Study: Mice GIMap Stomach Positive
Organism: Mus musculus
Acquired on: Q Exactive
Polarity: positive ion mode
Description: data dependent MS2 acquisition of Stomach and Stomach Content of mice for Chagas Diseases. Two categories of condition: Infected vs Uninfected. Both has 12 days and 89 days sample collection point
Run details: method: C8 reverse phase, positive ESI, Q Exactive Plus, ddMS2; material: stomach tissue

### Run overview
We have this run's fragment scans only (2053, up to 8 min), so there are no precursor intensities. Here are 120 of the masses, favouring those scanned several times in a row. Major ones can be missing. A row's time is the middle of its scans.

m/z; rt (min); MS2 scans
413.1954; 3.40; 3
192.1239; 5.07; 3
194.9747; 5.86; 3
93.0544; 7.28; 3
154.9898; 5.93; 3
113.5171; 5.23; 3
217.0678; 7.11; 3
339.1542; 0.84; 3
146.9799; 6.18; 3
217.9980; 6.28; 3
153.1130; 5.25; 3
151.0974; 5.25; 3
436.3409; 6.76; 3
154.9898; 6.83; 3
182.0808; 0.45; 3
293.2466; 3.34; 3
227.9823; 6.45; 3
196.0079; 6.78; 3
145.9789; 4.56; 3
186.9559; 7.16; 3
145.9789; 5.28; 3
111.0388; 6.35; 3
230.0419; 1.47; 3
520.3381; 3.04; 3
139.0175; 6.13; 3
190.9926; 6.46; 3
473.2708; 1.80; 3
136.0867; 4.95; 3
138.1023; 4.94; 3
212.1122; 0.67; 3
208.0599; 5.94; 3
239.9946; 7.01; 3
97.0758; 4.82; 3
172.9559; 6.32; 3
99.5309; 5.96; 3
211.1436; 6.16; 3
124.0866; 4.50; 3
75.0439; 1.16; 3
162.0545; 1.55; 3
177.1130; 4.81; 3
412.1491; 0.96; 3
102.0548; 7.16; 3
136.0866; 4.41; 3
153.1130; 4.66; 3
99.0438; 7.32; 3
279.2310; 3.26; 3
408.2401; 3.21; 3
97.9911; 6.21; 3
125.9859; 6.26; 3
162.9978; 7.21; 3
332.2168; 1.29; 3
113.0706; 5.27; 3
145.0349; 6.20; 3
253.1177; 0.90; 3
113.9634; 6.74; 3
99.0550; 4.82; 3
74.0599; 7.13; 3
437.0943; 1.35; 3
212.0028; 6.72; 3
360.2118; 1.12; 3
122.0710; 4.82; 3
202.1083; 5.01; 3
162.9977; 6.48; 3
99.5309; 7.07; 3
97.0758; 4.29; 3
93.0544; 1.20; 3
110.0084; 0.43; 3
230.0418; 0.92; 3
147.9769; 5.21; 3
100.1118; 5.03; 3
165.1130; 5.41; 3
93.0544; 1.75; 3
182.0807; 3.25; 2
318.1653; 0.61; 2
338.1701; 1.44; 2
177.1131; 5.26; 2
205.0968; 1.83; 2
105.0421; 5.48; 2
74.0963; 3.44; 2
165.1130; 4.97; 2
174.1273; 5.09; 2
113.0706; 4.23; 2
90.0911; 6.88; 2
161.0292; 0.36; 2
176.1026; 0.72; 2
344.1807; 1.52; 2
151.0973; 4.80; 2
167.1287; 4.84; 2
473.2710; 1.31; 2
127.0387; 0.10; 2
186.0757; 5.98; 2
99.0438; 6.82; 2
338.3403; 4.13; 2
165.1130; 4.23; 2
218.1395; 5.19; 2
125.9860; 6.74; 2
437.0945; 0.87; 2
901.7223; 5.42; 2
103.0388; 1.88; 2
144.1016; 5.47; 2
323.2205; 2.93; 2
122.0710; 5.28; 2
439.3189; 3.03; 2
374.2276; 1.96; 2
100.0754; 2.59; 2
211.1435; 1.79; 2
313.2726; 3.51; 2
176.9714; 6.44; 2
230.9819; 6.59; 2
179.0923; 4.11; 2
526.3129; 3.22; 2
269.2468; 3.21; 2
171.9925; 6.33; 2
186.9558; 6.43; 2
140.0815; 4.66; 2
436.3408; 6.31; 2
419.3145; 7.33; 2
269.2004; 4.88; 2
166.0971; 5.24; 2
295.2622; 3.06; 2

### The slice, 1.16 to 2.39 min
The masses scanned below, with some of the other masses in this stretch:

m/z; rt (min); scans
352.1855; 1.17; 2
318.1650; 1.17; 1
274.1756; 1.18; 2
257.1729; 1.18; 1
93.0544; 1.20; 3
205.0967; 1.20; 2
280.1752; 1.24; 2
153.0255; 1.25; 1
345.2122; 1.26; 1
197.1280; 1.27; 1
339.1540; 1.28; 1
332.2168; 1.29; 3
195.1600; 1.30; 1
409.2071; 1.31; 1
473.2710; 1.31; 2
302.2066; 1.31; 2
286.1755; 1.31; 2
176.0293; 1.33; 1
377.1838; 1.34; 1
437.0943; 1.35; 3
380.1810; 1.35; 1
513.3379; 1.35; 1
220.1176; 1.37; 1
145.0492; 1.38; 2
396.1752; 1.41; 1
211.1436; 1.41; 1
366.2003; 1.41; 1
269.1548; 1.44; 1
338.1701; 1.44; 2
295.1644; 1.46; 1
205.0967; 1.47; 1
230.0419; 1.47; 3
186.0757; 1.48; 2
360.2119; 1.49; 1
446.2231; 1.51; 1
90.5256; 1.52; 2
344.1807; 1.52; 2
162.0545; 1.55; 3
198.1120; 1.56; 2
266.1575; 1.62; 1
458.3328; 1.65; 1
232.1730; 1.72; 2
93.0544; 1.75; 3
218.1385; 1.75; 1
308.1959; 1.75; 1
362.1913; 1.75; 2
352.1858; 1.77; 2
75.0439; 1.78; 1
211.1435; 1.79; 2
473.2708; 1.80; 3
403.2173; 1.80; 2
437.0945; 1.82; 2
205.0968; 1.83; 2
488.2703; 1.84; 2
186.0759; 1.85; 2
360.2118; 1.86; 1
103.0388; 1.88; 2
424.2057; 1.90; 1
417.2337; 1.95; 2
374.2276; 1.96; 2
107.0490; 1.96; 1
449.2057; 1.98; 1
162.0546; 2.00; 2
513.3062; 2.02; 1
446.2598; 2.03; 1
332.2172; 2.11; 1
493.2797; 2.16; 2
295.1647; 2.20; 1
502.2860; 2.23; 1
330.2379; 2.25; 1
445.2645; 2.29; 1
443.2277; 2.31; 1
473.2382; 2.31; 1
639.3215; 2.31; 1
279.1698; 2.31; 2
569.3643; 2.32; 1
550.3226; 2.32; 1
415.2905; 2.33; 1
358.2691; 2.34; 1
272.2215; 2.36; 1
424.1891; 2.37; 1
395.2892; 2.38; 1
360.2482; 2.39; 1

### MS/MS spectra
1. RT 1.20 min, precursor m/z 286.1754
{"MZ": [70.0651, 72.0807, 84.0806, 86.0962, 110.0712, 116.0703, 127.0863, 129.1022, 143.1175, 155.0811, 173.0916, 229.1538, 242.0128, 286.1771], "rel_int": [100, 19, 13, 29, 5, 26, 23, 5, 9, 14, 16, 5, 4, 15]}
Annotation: Ion C13H24N3O4+, likely [M+H]+ of C13H23N3O4; structure open.
Structure candidates for C13H23N3O4 [M+H]+, most likely first: Gly-Pro-Ile, CCC(C)C(NC(=O)C1CCCN1C(=O)CN)C(=O)O, p=15%; Gly-Pro-Leu, CC(C)CC(NC(=O)C1CCCN1C(=O)CN)C(=O)O, p=10%; not listed, p=75%
Peak assignments: 70.0651 C4H8N+; 72.0807 C4H10N+; 84.0806 C5H10N+; 86.0962 C5H12N+; 110.0712 C5H8N3+; 116.0703 C5H10NO2+; 127.0863 C6H11N2O+; 129.1022 C6H13N2O+; 143.1175 C7H15N2O+; 155.0811 C7H11N2O2+; 173.0916 C7H13N2O3+; 229.1538 C11H21N2O3+; 286.1771 C13H24N3O4+ precursor

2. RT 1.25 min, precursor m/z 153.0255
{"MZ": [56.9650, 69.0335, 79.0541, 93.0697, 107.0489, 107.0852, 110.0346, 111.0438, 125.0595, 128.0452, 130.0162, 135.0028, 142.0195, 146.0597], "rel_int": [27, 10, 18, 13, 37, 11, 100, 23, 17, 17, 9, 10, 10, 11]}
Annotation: By mass alone: 107.0489 C7H7O+, 79.0541 C6H7+. No formula scored well. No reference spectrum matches.

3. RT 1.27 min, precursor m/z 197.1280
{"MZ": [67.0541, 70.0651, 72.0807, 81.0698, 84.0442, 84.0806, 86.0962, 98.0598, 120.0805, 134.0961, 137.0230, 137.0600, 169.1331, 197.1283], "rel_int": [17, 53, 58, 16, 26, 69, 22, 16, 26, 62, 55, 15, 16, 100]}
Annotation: Best ion formula, uncertain: C10H17N2O2+.
Peak assignments: 67.0541 C5H7+; 70.0651 C4H8N+; 72.0807 C4H10N+; 81.0698 C6H9+; 84.0442 C4H6NO+; 84.0806 C5H10N+; 86.0962 C5H12N+; 98.0598 C5H8NO+; 120.0805 C8H10N+; 134.0961 C9H12N+; 137.0600 C8H9O2+; 169.1331 C9H17N2O+; 197.1283 C10H17N2O2+ precursor

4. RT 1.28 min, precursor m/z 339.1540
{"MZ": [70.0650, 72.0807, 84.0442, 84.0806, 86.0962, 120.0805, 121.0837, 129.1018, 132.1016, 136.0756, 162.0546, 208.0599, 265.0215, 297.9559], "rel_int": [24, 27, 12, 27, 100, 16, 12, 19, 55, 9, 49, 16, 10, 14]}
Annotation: Best ion formula, uncertain: C16H23N2O6+.
Peak assignments: 70.0650 C4H8N+; 72.0807 C4H10N+; 84.0442 C4H6NO+; 84.0806 C5H10N+; 86.0962 C5H12N+; 120.0805 C8H10N+; 129.1018 C6H13N2O+; 132.1016 C6H14NO2+; 136.0756 C8H10NO+; 162.0546 C9H8NO2+; 208.0599 C10H10NO4+

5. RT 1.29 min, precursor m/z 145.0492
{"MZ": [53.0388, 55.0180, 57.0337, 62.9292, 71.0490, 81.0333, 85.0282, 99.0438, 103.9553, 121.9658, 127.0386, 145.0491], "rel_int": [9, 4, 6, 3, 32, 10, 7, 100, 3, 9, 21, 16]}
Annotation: The ion is C6H9O4+.
Peak assignments: 53.0388 C4H5+; 55.0180 C3H3O+; 57.0337 C3H5O+; 71.0490 C4H7O+; 81.0333 C5H5O+; 85.0282 C4H5O2+; 99.0438 C5H7O2+; 127.0386 C6H7O3+; 145.0491 C6H9O4+ precursor

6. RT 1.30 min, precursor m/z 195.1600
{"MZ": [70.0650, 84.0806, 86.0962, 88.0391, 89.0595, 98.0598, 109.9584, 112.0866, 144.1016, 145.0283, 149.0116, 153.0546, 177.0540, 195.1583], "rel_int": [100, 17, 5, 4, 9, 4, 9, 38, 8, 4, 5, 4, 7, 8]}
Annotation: Best ion formula, uncertain: C10H19N4+. This spectrum alone may not be enough to confirm it.
Peak assignments: 70.0650 C4H8N+; 84.0806 C5H10N+; 86.0962 C5H12N+; 112.0866 C5H10N3+; 195.1583 C10H19N4+ precursor

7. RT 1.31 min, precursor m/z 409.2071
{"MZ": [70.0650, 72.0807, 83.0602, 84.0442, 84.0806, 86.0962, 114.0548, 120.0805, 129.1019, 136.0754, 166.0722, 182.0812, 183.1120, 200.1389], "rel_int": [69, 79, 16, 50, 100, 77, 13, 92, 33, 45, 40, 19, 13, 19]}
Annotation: Best ion formula, uncertain: C19H29N4O6+. This spectrum alone may not be enough to confirm it.
Peak assignments: 70.0650 C4H8N+; 72.0807 C4H10N+; 83.0602 C4H7N2+; 84.0442 C4H6NO+; 84.0806 C5H10N+; 86.0962 C5H12N+; 114.0548 C5H8NO2+; 120.0805 C8H10N+; 129.1019 C6H13N2O+; 136.0754 C8H10NO+; 182.0812 C9H12NO3+; 183.1120 C9H15N2O2+; 200.1389 C9H18N3O2+

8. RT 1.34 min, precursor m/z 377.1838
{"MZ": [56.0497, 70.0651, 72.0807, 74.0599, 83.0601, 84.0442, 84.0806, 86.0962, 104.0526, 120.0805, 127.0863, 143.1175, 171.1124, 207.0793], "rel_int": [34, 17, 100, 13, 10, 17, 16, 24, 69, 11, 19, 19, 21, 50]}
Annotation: Ion C15H29N4O5S+, likely [M+H]+ of C15H28N4O5S; structure open.
Structure candidates for C15H28N4O5S [M+H]+, most likely first: CSCCC(NC(=O)C(C)NC(=O)C(N)C(C)C)C(=O)NCC(=O)O (in silico), p=10%; not listed, p=90%
Peak assignments: 56.0497 C3H6N+; 70.0651 C4H8N+; 72.0807 C4H10N+; 74.0599 C3H8NO+; 83.0601 C4H7N2+; 84.0442 C4H6NO+; 84.0806 C5H10N+; 86.0962 C5H12N+; 104.0526 C4H10NS+; 120.0805 C8H10N+; 127.0863 C6H11N2O+; 143.1175 C7H15N2O+; 171.1124 C8H15N2O2+

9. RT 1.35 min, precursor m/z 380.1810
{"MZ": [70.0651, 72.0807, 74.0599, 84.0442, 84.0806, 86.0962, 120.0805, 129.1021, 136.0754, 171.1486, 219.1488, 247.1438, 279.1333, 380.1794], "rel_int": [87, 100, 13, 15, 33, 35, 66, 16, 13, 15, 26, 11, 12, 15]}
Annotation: [M+H]+ of C18H25N3O6; a weak lead is Val-Phe-Asp, CC(C)C(N)C(=O)NC(Cc1ccccc1)C(=O)NC(CC(=O)O)C(=O)O or something close to it.
Peak assignments: 70.0651 C4H8N+; 72.0807 C4H10N+; 74.0599 C3H8NO+; 84.0442 C4H6NO+; 84.0806 C5H10N+; 86.0962 C5H12N+; 120.0805 C8H10N+; 129.1021 C6H13N2O+; 136.0754 C8H10NO+; 171.1486 C9H19N2O+; 219.1488 C13H19N2O+; 247.1438 C14H19N2O2+; 279.1333 C14H19N2O4+; 380.1794 C18H26N3O6+ precursor

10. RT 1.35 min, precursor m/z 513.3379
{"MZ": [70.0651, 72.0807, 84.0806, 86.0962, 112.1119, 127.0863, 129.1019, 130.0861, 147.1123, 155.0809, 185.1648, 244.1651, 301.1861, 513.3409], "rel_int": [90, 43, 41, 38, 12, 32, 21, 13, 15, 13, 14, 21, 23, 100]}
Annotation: Ion C24H45N6O6+, likely [M+H]+ of C24H44N6O6; structure open.
Peak assignments: 70.0651 C4H8N+; 72.0807 C4H10N+; 84.0806 C5H10N+; 86.0962 C5H12N+; 112.1119 C7H14N+; 127.0863 C6H11N2O+; 129.1019 C6H13N2O+; 130.0861 C6H12NO2+; 147.1123 C6H15N2O2+; 155.0809 C7H11N2O2+; 185.1648 C10H21N2O+; 244.1651 C11H22N3O3+; 301.1861 C13H25N4O4+; 513.3409 C24H45N6O6+ precursor

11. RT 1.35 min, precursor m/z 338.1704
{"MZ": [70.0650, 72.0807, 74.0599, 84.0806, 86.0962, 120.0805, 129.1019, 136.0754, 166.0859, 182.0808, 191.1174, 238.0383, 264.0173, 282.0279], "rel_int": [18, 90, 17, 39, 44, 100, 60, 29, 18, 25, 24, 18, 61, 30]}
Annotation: Ion C16H24N3O5+, likely [M+H]+ of C16H23N3O5; structure open.
Structure candidates for C16H23N3O5 [M+H]+, most likely first: Val-Gly-Tyr, CC(C)C(N)C(=O)NCC(=O)NC(Cc1ccc(O)cc1)C(=O)O, p=47%; Gly-Val-Tyr, CC(C)C(NC(=O)CN)C(=O)NC(Cc1ccc(O)cc1)C(=O)O, p=7%; not listed, p=46%
Peak assignments: 70.0650 C4H8N+; 72.0807 C4H10N+; 74.0599 C3H8NO+; 84.0806 C5H10N+; 86.0962 C5H12N+; 120.0805 C8H10N+; 129.1019 C6H13N2O+; 136.0754 C8H10NO+; 166.0859 C9H12NO2+; 182.0808 C9H12NO3+; 191.1174 C11H15N2O+

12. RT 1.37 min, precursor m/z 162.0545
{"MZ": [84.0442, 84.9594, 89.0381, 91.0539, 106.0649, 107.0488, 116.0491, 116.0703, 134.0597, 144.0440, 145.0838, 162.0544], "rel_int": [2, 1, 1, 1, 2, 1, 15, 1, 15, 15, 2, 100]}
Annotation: The ion is C9H8NO2+. Class: Quinolines and derivatives.
Peak assignments: 89.0381 C7H5+; 91.0539 C7H7+; 106.0649 C7H8N+; 107.0488 C7H7O+; 116.0491 C8H6N+; 134.0597 C8H8NO+; 144.0440 C9H6NO+; 162.0544 C9H8NO2+ precursor

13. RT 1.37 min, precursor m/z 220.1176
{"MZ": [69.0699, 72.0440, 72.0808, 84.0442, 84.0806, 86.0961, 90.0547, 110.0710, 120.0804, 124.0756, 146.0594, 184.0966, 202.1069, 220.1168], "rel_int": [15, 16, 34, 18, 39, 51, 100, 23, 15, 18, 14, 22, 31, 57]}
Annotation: Tentatively pantothenic acid, CC(C)(CO)C(O)C(=O)NCCC(=O)O (C9H17NO5, [M+H]+). Class: Organooxygen compounds.
Structure candidates for C9H17NO5 [M+H]+, most likely first: pantothenic acid, CC(C)(CO)C(O)C(=O)NCCC(=O)O, p=65%; 3-[(3,5-dihydroxy-3-methylpentanoyl)amino]propanoic acid, CC(O)(CCO)CC(=O)NCCC(=O)O, p=4%; not listed, p=31%
Peak assignments: 69.0699 C5H9+; 72.0440 C3H6NO+; 72.0808 C4H10N+; 84.0442 C4H6NO+; 84.0806 C5H10N+; 86.0961 C5H12N+; 90.0547 C3H8NO2+; 120.0804 C8H10N+; 124.0756 C7H10NO+; 184.0966 C9H14NO3+; 202.1069 C9H16NO4+; 220.1168 C9H18NO5+ precursor

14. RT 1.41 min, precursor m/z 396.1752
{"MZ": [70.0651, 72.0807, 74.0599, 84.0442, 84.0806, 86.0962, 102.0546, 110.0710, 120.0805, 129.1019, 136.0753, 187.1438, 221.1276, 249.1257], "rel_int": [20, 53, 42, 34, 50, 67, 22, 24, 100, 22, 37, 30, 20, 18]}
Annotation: Ion C18H26N3O7+, likely [M+H]+ of C18H25N3O7; structure open.
Peak assignments: 70.0651 C4H8N+; 72.0807 C4H10N+; 74.0599 C3H8NO+; 84.0442 C4H6NO+; 84.0806 C5H10N+; 86.0962 C5H12N+; 102.0546 C4H8NO2+; 110.0710 C5H8N3+; 120.0805 C8H10N+; 129.1019 C6H13N2O+; 136.0753 C8H10NO+; 187.1438 C9H19N2O2+; 221.1276 C12H17N2O2+; 249.1257 C16H15N3+•

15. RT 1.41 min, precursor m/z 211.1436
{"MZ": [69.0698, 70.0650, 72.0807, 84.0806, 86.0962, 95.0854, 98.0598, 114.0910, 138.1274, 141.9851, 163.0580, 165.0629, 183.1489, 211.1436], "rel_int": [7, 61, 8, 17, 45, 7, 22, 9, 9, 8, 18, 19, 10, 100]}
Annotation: Ion C11H19N2O2+, likely [M+H]+ of C11H18N2O2; structure open.
Structure candidates for C11H18N2O2 [M+H]+, most likely first: Cyclo(proline-leucine), CC(C)CC1NC(=O)C2CCCN2C1=O, p=48%; not listed, p=52%
Peak assignments: 69.0698 C5H9+; 70.0650 C4H8N+; 72.0807 C4H10N+; 84.0806 C5H10N+; 86.0962 C5H12N+; 95.0854 C7H11+; 98.0598 C5H8NO+; 114.0910 C6H12NO+; 138.1274 C9H16N+; 183.1489 C10H19N2O+; 211.1436 C11H19N2O2+ precursor

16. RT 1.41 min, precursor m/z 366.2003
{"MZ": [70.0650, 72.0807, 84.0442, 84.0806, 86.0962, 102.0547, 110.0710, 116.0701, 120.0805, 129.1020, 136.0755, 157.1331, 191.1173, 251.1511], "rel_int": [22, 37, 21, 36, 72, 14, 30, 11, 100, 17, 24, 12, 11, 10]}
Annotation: [M+H]+ of C18H27N3O5; a weak lead is Ser-Leu-Phe, CC(C)CC(NC(=O)C(N)CO)C(=O)NC(Cc1ccccc1)C(=O)O or something close to it.
Peak assignments: 70.0650 C4H8N+; 72.0807 C4H10N+; 84.0442 C4H6NO+; 84.0806 C5H10N+; 86.0962 C5H12N+; 102.0547 C4H8NO2+; 110.0710 C5H8N3+; 116.0701 C5H10NO2+; 120.0805 C8H10N+; 129.1020 C6H13N2O+; 136.0755 C8H10NO+; 157.1331 C8H17N2O+; 191.1173 C11H15N2O+; 251.1511 C14H21NO3+•

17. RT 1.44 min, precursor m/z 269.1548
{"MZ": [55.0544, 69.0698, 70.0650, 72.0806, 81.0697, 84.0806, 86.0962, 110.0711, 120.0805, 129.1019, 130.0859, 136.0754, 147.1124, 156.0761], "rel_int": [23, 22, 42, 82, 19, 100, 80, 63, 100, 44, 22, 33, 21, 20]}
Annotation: By mass alone: 110.0711 C5H8N3+, 81.0697 C6H9+, 72.0806 C4H10N+, 69.0698 C5H9+, 55.0544 C4H7+. No formula scored well. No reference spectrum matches.

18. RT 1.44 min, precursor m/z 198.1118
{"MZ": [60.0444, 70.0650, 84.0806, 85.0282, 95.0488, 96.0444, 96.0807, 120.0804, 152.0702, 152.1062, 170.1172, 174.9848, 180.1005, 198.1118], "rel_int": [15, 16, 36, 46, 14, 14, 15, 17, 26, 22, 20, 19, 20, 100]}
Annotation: C10H16NO3+ fits the precursor's mass; [M+H]+ of C10H15NO3. Structure not assigned.
Peak assignments: 60.0444 C2H6NO+; 70.0650 C4H8N+; 84.0806 C5H10N+; 85.0282 C4H5O2+; 95.0488 C6H7O+; 96.0444 C5H6NO+; 96.0807 C6H10N+; 120.0804 C8H10N+; 152.0702 C8H10NO2+; 152.1062 C9H14NO+; 170.1172 C9H16NO2+; 180.1005 C10H14NO2+; 198.1118 C10H16NO3+ precursor

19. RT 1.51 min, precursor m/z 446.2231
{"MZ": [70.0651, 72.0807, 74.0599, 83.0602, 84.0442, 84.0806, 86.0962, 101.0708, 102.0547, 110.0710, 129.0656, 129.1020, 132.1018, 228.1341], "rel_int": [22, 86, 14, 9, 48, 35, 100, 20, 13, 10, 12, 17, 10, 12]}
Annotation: Ion C18H32N5O8+, likely [M+H]+ of C18H31N5O8; structure open.
Peak assignments: 70.0651 C4H8N+; 72.0807 C4H10N+; 74.0599 C3H8NO+; 83.0602 C4H7N2+; 84.0442 C4H6NO+; 84.0806 C5H10N+; 86.0962 C5H12N+; 101.0708 C4H9N2O+; 102.0547 C4H8NO2+; 110.0710 C5H8N3+; 129.0656 C5H9N2O2+; 129.1020 C6H13N2O+; 132.1018 C6H14NO2+; 228.1341 C10H18N3O3+

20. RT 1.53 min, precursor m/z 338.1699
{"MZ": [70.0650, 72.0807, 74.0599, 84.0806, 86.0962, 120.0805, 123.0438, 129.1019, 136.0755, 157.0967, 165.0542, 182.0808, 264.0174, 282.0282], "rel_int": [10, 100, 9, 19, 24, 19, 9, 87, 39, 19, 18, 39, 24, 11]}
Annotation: Ion C16H24N3O5+, likely [M+H]+ of C16H23N3O5; structure open.
Structure candidates for C16H23N3O5 [M+H]+, most likely first: Val-Gly-Tyr, CC(C)C(N)C(=O)NCC(=O)NC(Cc1ccc(O)cc1)C(=O)O, p=47%; Gly-Val-Tyr, CC(C)C(NC(=O)CN)C(=O)NC(Cc1ccc(O)cc1)C(=O)O, p=7%; not listed, p=46%
Peak assignments: 70.0650 C4H8N+; 72.0807 C4H10N+; 74.0599 C3H8NO+; 84.0806 C5H10N+; 86.0962 C5H12N+; 120.0805 C8H10N+; 123.0438 C7H7O2+; 129.1019 C6H13N2O+; 136.0755 C8H10NO+; 157.0967 C7H13N2O2+; 165.0542 C9H9O3+; 182.0808 C9H12NO3+

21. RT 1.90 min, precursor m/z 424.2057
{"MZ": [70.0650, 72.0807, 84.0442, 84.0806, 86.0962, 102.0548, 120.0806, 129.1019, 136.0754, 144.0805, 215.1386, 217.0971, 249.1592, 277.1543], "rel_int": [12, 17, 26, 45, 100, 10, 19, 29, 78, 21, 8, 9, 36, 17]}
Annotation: [M+H]+ of C20H29N3O7; a weak lead is Ile-Tyr-Glu, CCC(C)C(N)C(=O)NC(Cc1ccc(O)cc1)C(=O)NC(CCC(=O)O)C(=O)O or something close to it.
Structure candidates for C20H29N3O7 [M+H]+, most likely first: Ile-Tyr-Glu, CCC(C)C(N)C(=O)NC(Cc1ccc(O)cc1)C(=O)NC(CCC(=O)O)C(=O)O, p=43%; Leu-Tyr-Glu, CC(C)CC(N)C(=O)NC(Cc1ccc(O)cc1)C(=O)NC(CCC(=O)O)C(=O)O, p=7%; not listed, p=50%
Peak assignments: 70.0650 C4H8N+; 72.0807 C4H10N+; 84.0442 C4H6NO+; 84.0806 C5H10N+; 86.0962 C5H12N+; 102.0548 C4H8NO2+; 120.0806 C8H10N+; 129.1019 C6H13N2O+; 136.0754 C8H10NO+; 144.0805 C10H10N+; 215.1386 C10H19N2O3+; 217.0971 C12H13N2O2+; 249.1592 C14H21N2O2+; 277.1543 C15H21N2O3+

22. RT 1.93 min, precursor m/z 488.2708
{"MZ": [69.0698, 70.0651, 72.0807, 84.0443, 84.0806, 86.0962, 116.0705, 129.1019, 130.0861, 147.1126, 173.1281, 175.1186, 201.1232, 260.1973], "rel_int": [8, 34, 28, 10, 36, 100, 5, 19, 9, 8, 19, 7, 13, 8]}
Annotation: Best ion formula, uncertain: C21H38N5O8+.
Peak assignments: 69.0698 C5H9+; 70.0651 C4H8N+; 72.0807 C4H10N+; 84.0443 C4H6NO+; 84.0806 C5H10N+; 86.0962 C5H12N+; 116.0705 C5H10NO2+; 129.1019 C6H13N2O+; 130.0861 C6H12NO2+; 147.1126 C6H15N2O2+; 173.1281 C8H17N2O2+; 175.1186 C6H15N4O2+; 201.1232 C9H17N2O3+

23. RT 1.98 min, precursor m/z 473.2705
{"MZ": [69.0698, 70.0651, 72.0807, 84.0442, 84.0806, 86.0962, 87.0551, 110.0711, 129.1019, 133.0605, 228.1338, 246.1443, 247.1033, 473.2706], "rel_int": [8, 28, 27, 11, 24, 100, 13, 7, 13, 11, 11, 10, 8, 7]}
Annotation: [M+H]+ of C20H36N6O7; a weak lead is CCC(C)C(NC(=O)C(CC(C)C)NC(=O)C(N)CC(N)=O)C(=O)NC(CC(N)=O)C(=O)O or something close to it.
Peak assignments: 69.0698 C5H9+; 70.0651 C4H8N+; 72.0807 C4H10N+; 84.0442 C4H6NO+; 84.0806 C5H10N+; 86.0962 C5H12N+; 87.0551 C3H7N2O+; 110.0711 C5H8N3+; 129.1019 C6H13N2O+; 133.0605 C4H9N2O3+; 228.1338 C10H18N3O3+; 246.1443 C10H20N3O4+; 247.1033 C8H15N4O5+; 473.2706 C20H37N6O7+ precursor

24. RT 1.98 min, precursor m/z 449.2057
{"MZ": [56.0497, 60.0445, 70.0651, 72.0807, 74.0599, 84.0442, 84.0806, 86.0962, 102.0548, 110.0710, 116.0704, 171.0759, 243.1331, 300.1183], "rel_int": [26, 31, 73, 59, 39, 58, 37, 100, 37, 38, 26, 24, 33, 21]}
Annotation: Tentative formulas, best first: C26H29N2O5+, score 0.52; C18H33N4O7S+, score 0.34. Top candidate: [M+H]+ of C26H28N2O5. Under C26H29N2O5+: peaks explained: 243.1331 C11H19N2O4+, 171.0759 C7H11N2O3+, 116.0704 C5H10NO2+, 102.0548 C4H8NO2+, 86.0962 C5H12N+, 84.0806 C5H10N+, 84.0442 C4H6NO+, 74.0599 C3H8NO+, 72.0807 C4H10N+, 70.0651 C4H8N+, 60.0445 C2H6NO+, 56.0497 C3H6N+. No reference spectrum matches.

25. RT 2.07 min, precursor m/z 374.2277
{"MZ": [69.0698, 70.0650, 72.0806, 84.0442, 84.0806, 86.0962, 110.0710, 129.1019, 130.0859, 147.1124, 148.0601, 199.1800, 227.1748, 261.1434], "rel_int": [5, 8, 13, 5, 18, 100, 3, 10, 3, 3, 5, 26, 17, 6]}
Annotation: [M+H]+ of C17H31N3O6; a weak lead is Ile-Ile-Glu, CCC(C)C(N)C(=O)NC(C(=O)NC(CCC(=O)O)C(=O)O)C(C)CC or something close to it.
Structure candidates for C17H31N3O6 [M+H]+, most likely first: Ile-Ile-Glu, CCC(C)C(N)C(=O)NC(C(=O)NC(CCC(=O)O)C(=O)O)C(C)CC, p=17%; Leu-Leu-Glu, CC(C)CC(N)C(=O)NC(CC(C)C)C(=O)NC(CCC(=O)O)C(=O)O, p=10%; Ile-Leu-Glu, CCC(C)C(N)C(=O)NC(CC(C)C)C(=O)NC(CCC(=O)O)C(=O)O, p=7%; Leu-Ile-Glu, CCC(C)C(NC(=O)C(N)CC(C)C)C(=O)NC(CCC(=O)O)C(=O)O, p=5%; not listed, p=61%
Peak assignments: 69.0698 C5H9+; 70.0650 C4H8N+; 72.0806 C4H10N+; 84.0442 C4H6NO+; 84.0806 C5H10N+; 86.0962 C5H12N+; 129.1019 C6H13N2O+; 148.0601 C5H10NO4+; 199.1800 C11H23N2O+; 227.1748 C12H23N2O2+; 261.1434 C11H21N2O5+

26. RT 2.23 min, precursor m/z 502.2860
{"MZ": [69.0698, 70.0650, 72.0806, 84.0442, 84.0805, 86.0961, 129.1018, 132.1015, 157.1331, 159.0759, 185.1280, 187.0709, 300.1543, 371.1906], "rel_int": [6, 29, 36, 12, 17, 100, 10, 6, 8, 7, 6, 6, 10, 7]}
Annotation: Best ion formula, uncertain: C22H40N5O8+.
Peak assignments: 69.0698 C5H9+; 70.0650 C4H8N+; 72.0806 C4H10N+; 84.0442 C4H6NO+; 84.0805 C5H10N+; 86.0961 C5H12N+; 129.1018 C6H13N2O+; 132.1015 C6H14NO2+; 157.1331 C8H17N2O+; 159.0759 C6H11N2O3+; 185.1280 C9H17N2O2+; 187.0709 C7H11N2O4+; 300.1543 C13H22N3O5+; 371.1906 C16H27N4O6+

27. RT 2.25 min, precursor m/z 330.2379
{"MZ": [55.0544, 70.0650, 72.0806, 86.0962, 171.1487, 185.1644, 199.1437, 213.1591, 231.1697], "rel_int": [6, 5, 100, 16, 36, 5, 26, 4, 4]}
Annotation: Ion C16H32N3O4+, likely [M+H]+ of C16H31N3O4; structure open.
Structure candidates for C16H31N3O4 [M+H]+, most likely first: Val-Val-Leu, CC(C)CC(NC(=O)C(NC(=O)C(N)C(C)C)C(C)C)C(=O)O, p=29%; Val-Val-Ile, CCC(C)C(NC(=O)C(NC(=O)C(N)C(C)C)C(C)C)C(=O)O, p=18%; not listed, p=53%
Peak assignments: 55.0544 C4H7+; 70.0650 C4H8N+; 72.0806 C4H10N+; 86.0962 C5H12N+; 171.1487 C9H19N2O+; 185.1644 C10H21N2O+; 199.1437 C10H19N2O2+; 231.1697 C11H23N2O3+

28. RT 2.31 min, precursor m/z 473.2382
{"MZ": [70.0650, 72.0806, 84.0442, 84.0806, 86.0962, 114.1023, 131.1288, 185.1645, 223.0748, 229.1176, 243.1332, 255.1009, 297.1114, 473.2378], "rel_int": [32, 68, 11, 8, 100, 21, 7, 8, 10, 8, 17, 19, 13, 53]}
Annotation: Best ion formula, uncertain: C24H33N4O6+. Another ion of the same compound would help confirm this.
Peak assignments: 70.0650 C4H8N+; 72.0806 C4H10N+; 84.0442 C4H6NO+; 84.0806 C5H10N+; 86.0962 C5H12N+; 114.1023 C5H12N3+; 131.1288 C5H15N4+; 185.1645 C10H21N2O+; 223.0748 C15H11O2+; 229.1176 C10H17N2O4+; 243.1332 C11H19N2O4+; 255.1009 C16H15O3+; 297.1114 C18H17O4+; 473.2378 C24H33N4O6+ precursor

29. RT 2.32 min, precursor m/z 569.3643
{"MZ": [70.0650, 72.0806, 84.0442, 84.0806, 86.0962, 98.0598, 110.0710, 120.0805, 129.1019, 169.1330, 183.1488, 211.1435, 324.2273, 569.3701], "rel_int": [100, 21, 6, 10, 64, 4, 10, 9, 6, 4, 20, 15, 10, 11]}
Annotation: Ion C27H49N6O7+, likely [M+H]+ of C27H48N6O7; structure open.
Peak assignments: 70.0650 C4H8N+; 72.0806 C4H10N+; 84.0442 C4H6NO+; 84.0806 C5H10N+; 86.0962 C5H12N+; 98.0598 C5H8NO+; 110.0710 C5H8N3+; 120.0805 C8H10N+; 129.1019 C6H13N2O+; 169.1330 C9H17N2O+; 183.1488 C10H19N2O+; 211.1435 C11H19N2O2+; 324.2273 C17H30N3O3+; 569.3701 C27H49N6O7+ precursor

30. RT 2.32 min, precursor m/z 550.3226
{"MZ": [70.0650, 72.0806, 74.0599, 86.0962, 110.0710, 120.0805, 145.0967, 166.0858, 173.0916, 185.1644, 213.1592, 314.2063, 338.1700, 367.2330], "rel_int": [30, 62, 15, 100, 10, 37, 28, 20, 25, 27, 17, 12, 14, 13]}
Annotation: Ion C27H44N5O7+, likely [M+H]+ of C27H43N5O7; structure open. Class: Carboxylic acids and derivatives.
Peak assignments: 70.0650 C4H8N+; 72.0806 C4H10N+; 74.0599 C3H8NO+; 86.0962 C5H12N+; 110.0710 C5H8N3+; 120.0805 C8H10N+; 145.0967 C6H13N2O2+; 166.0858 C9H12NO2+; 173.0916 C7H13N2O3+; 185.1644 C10H21N2O+; 213.1592 C11H21N2O2+; 314.2063 C15H28N3O4+; 338.1700 C16H24N3O5+; 367.2330 C18H31N4O4+

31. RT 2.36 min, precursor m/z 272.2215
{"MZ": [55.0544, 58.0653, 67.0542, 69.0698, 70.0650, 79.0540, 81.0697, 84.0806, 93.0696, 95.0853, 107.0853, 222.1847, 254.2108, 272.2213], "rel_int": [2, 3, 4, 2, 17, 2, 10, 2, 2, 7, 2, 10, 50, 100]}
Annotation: Tentatively COC(=O)CCCCCCCC1CCC(O)C(C)N1 (C15H29NO3, [M+H]+).
Structure candidates for C15H29NO3 [M+H]+, most likely first: COC(=O)CCCCCCCC1CCC(O)C(C)N1, p=67%; not listed, p=33%
Peak assignments: 55.0544 C4H7+; 58.0653 C3H8N+; 67.0542 C5H7+; 69.0698 C5H9+; 70.0650 C4H8N+; 81.0697 C6H9+; 95.0853 C7H11+; 222.1847 C14H24NO+; 254.2108 C15H28NO2+; 272.2213 C15H30NO3+ precursor

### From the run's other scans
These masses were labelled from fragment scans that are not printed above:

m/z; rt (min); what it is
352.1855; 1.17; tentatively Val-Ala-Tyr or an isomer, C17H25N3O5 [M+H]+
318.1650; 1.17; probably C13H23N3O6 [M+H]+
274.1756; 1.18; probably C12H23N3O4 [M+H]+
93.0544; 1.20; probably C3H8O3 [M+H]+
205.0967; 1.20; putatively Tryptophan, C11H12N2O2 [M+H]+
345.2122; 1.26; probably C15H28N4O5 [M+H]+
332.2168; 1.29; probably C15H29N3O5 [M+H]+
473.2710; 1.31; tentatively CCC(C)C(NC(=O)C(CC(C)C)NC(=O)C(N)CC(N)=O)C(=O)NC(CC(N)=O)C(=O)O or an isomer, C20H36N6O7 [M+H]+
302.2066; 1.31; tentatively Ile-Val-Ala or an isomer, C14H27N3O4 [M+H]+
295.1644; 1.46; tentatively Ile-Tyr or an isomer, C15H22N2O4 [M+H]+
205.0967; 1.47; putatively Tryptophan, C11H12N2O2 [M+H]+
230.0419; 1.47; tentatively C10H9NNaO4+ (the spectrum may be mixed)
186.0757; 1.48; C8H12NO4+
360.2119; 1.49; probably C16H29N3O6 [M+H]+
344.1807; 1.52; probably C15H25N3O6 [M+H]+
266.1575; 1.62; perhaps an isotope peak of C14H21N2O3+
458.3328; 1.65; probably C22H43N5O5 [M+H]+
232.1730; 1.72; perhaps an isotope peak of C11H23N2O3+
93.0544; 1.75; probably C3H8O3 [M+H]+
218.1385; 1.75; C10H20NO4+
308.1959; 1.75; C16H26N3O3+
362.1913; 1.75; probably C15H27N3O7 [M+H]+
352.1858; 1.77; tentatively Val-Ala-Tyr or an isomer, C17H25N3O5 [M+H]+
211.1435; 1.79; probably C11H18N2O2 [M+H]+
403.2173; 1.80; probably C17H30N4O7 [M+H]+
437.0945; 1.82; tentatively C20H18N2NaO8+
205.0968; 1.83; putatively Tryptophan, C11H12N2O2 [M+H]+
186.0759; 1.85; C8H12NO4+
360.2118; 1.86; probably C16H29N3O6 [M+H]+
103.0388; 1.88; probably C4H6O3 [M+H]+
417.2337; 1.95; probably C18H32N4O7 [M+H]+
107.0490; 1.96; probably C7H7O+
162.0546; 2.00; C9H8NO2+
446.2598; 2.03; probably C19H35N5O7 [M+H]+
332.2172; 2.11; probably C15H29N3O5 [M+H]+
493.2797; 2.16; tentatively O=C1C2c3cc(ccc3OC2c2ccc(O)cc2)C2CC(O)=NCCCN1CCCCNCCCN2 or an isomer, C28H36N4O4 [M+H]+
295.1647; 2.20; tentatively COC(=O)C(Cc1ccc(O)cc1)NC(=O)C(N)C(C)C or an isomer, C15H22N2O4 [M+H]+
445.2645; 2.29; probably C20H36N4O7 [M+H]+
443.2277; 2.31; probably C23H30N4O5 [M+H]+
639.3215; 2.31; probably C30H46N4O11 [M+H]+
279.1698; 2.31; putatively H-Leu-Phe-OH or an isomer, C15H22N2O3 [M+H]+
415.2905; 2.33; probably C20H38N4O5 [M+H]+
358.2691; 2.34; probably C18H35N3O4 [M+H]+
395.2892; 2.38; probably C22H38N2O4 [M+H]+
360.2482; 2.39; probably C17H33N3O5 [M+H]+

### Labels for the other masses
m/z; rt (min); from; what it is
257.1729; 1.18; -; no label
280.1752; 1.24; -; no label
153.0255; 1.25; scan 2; no label
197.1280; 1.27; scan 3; tentatively C10H17N2O2+
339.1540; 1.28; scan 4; tentatively C16H23N2O6+
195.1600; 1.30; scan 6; tentatively C10H19N4+
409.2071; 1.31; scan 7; tentatively C19H29N4O6+
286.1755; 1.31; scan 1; probably C13H23N3O4 [M+H]+
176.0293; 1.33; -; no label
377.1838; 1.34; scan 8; probably C15H28N4O5S [M+H]+
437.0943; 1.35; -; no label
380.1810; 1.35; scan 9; tentatively Val-Phe-Asp or an isomer, C18H25N3O6 [M+H]+
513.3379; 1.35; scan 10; probably C24H44N6O6 [M+H]+
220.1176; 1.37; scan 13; tentatively pantothenic acid, C9H17NO5 [M+H]+
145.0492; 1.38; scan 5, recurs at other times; C6H9O4+ (perhaps background, or a peak's tail)
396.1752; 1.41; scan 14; probably C18H25N3O7 [M+H]+
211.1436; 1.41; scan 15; probably C11H18N2O2 [M+H]+
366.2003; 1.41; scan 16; tentatively Ser-Leu-Phe or an isomer, C18H27N3O5 [M+H]+
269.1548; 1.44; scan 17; no label
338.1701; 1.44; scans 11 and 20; probably C16H23N3O5 [M+H]+
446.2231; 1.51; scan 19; probably C18H31N5O8 [M+H]+
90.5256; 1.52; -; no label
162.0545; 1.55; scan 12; C9H8NO2+
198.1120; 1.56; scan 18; probably C10H15NO3 [M+H]+
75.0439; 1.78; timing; probably [M+H-H2O]+ of the molecule that gives 93.0544 (C3H8O3)
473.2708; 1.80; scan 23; tentatively CCC(C)C(NC(=O)C(CC(C)C)NC(=O)C(N)CC(N)=O)C(=O)NC(CC(N)=O)C(=O)O or an isomer, C20H36N6O7 [M+H]+
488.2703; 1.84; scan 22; tentatively C21H38N5O8+
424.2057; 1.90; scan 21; tentatively Ile-Tyr-Glu or an isomer, C20H29N3O7 [M+H]+
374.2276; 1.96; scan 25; tentatively Ile-Ile-Glu or an isomer, C17H31N3O6 [M+H]+
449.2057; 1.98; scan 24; no label
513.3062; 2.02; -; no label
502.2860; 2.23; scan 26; tentatively C22H40N5O8+
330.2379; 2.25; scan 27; probably C16H31N3O4 [M+H]+
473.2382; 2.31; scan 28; tentatively C24H33N4O6+
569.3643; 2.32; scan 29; probably C27H48N6O7 [M+H]+
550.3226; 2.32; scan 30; probably C27H43N5O7 [M+H]+
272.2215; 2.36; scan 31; tentatively COC(=O)CCCCCCCC1CCC(O)C(C)N1, C15H29NO3 [M+H]+
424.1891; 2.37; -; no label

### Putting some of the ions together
- At 1.75 min, 2 masses probably come from one molecule, C3H8O3: 93.0544 [M+H]+ and 75.0439 [M+H-H2O]+.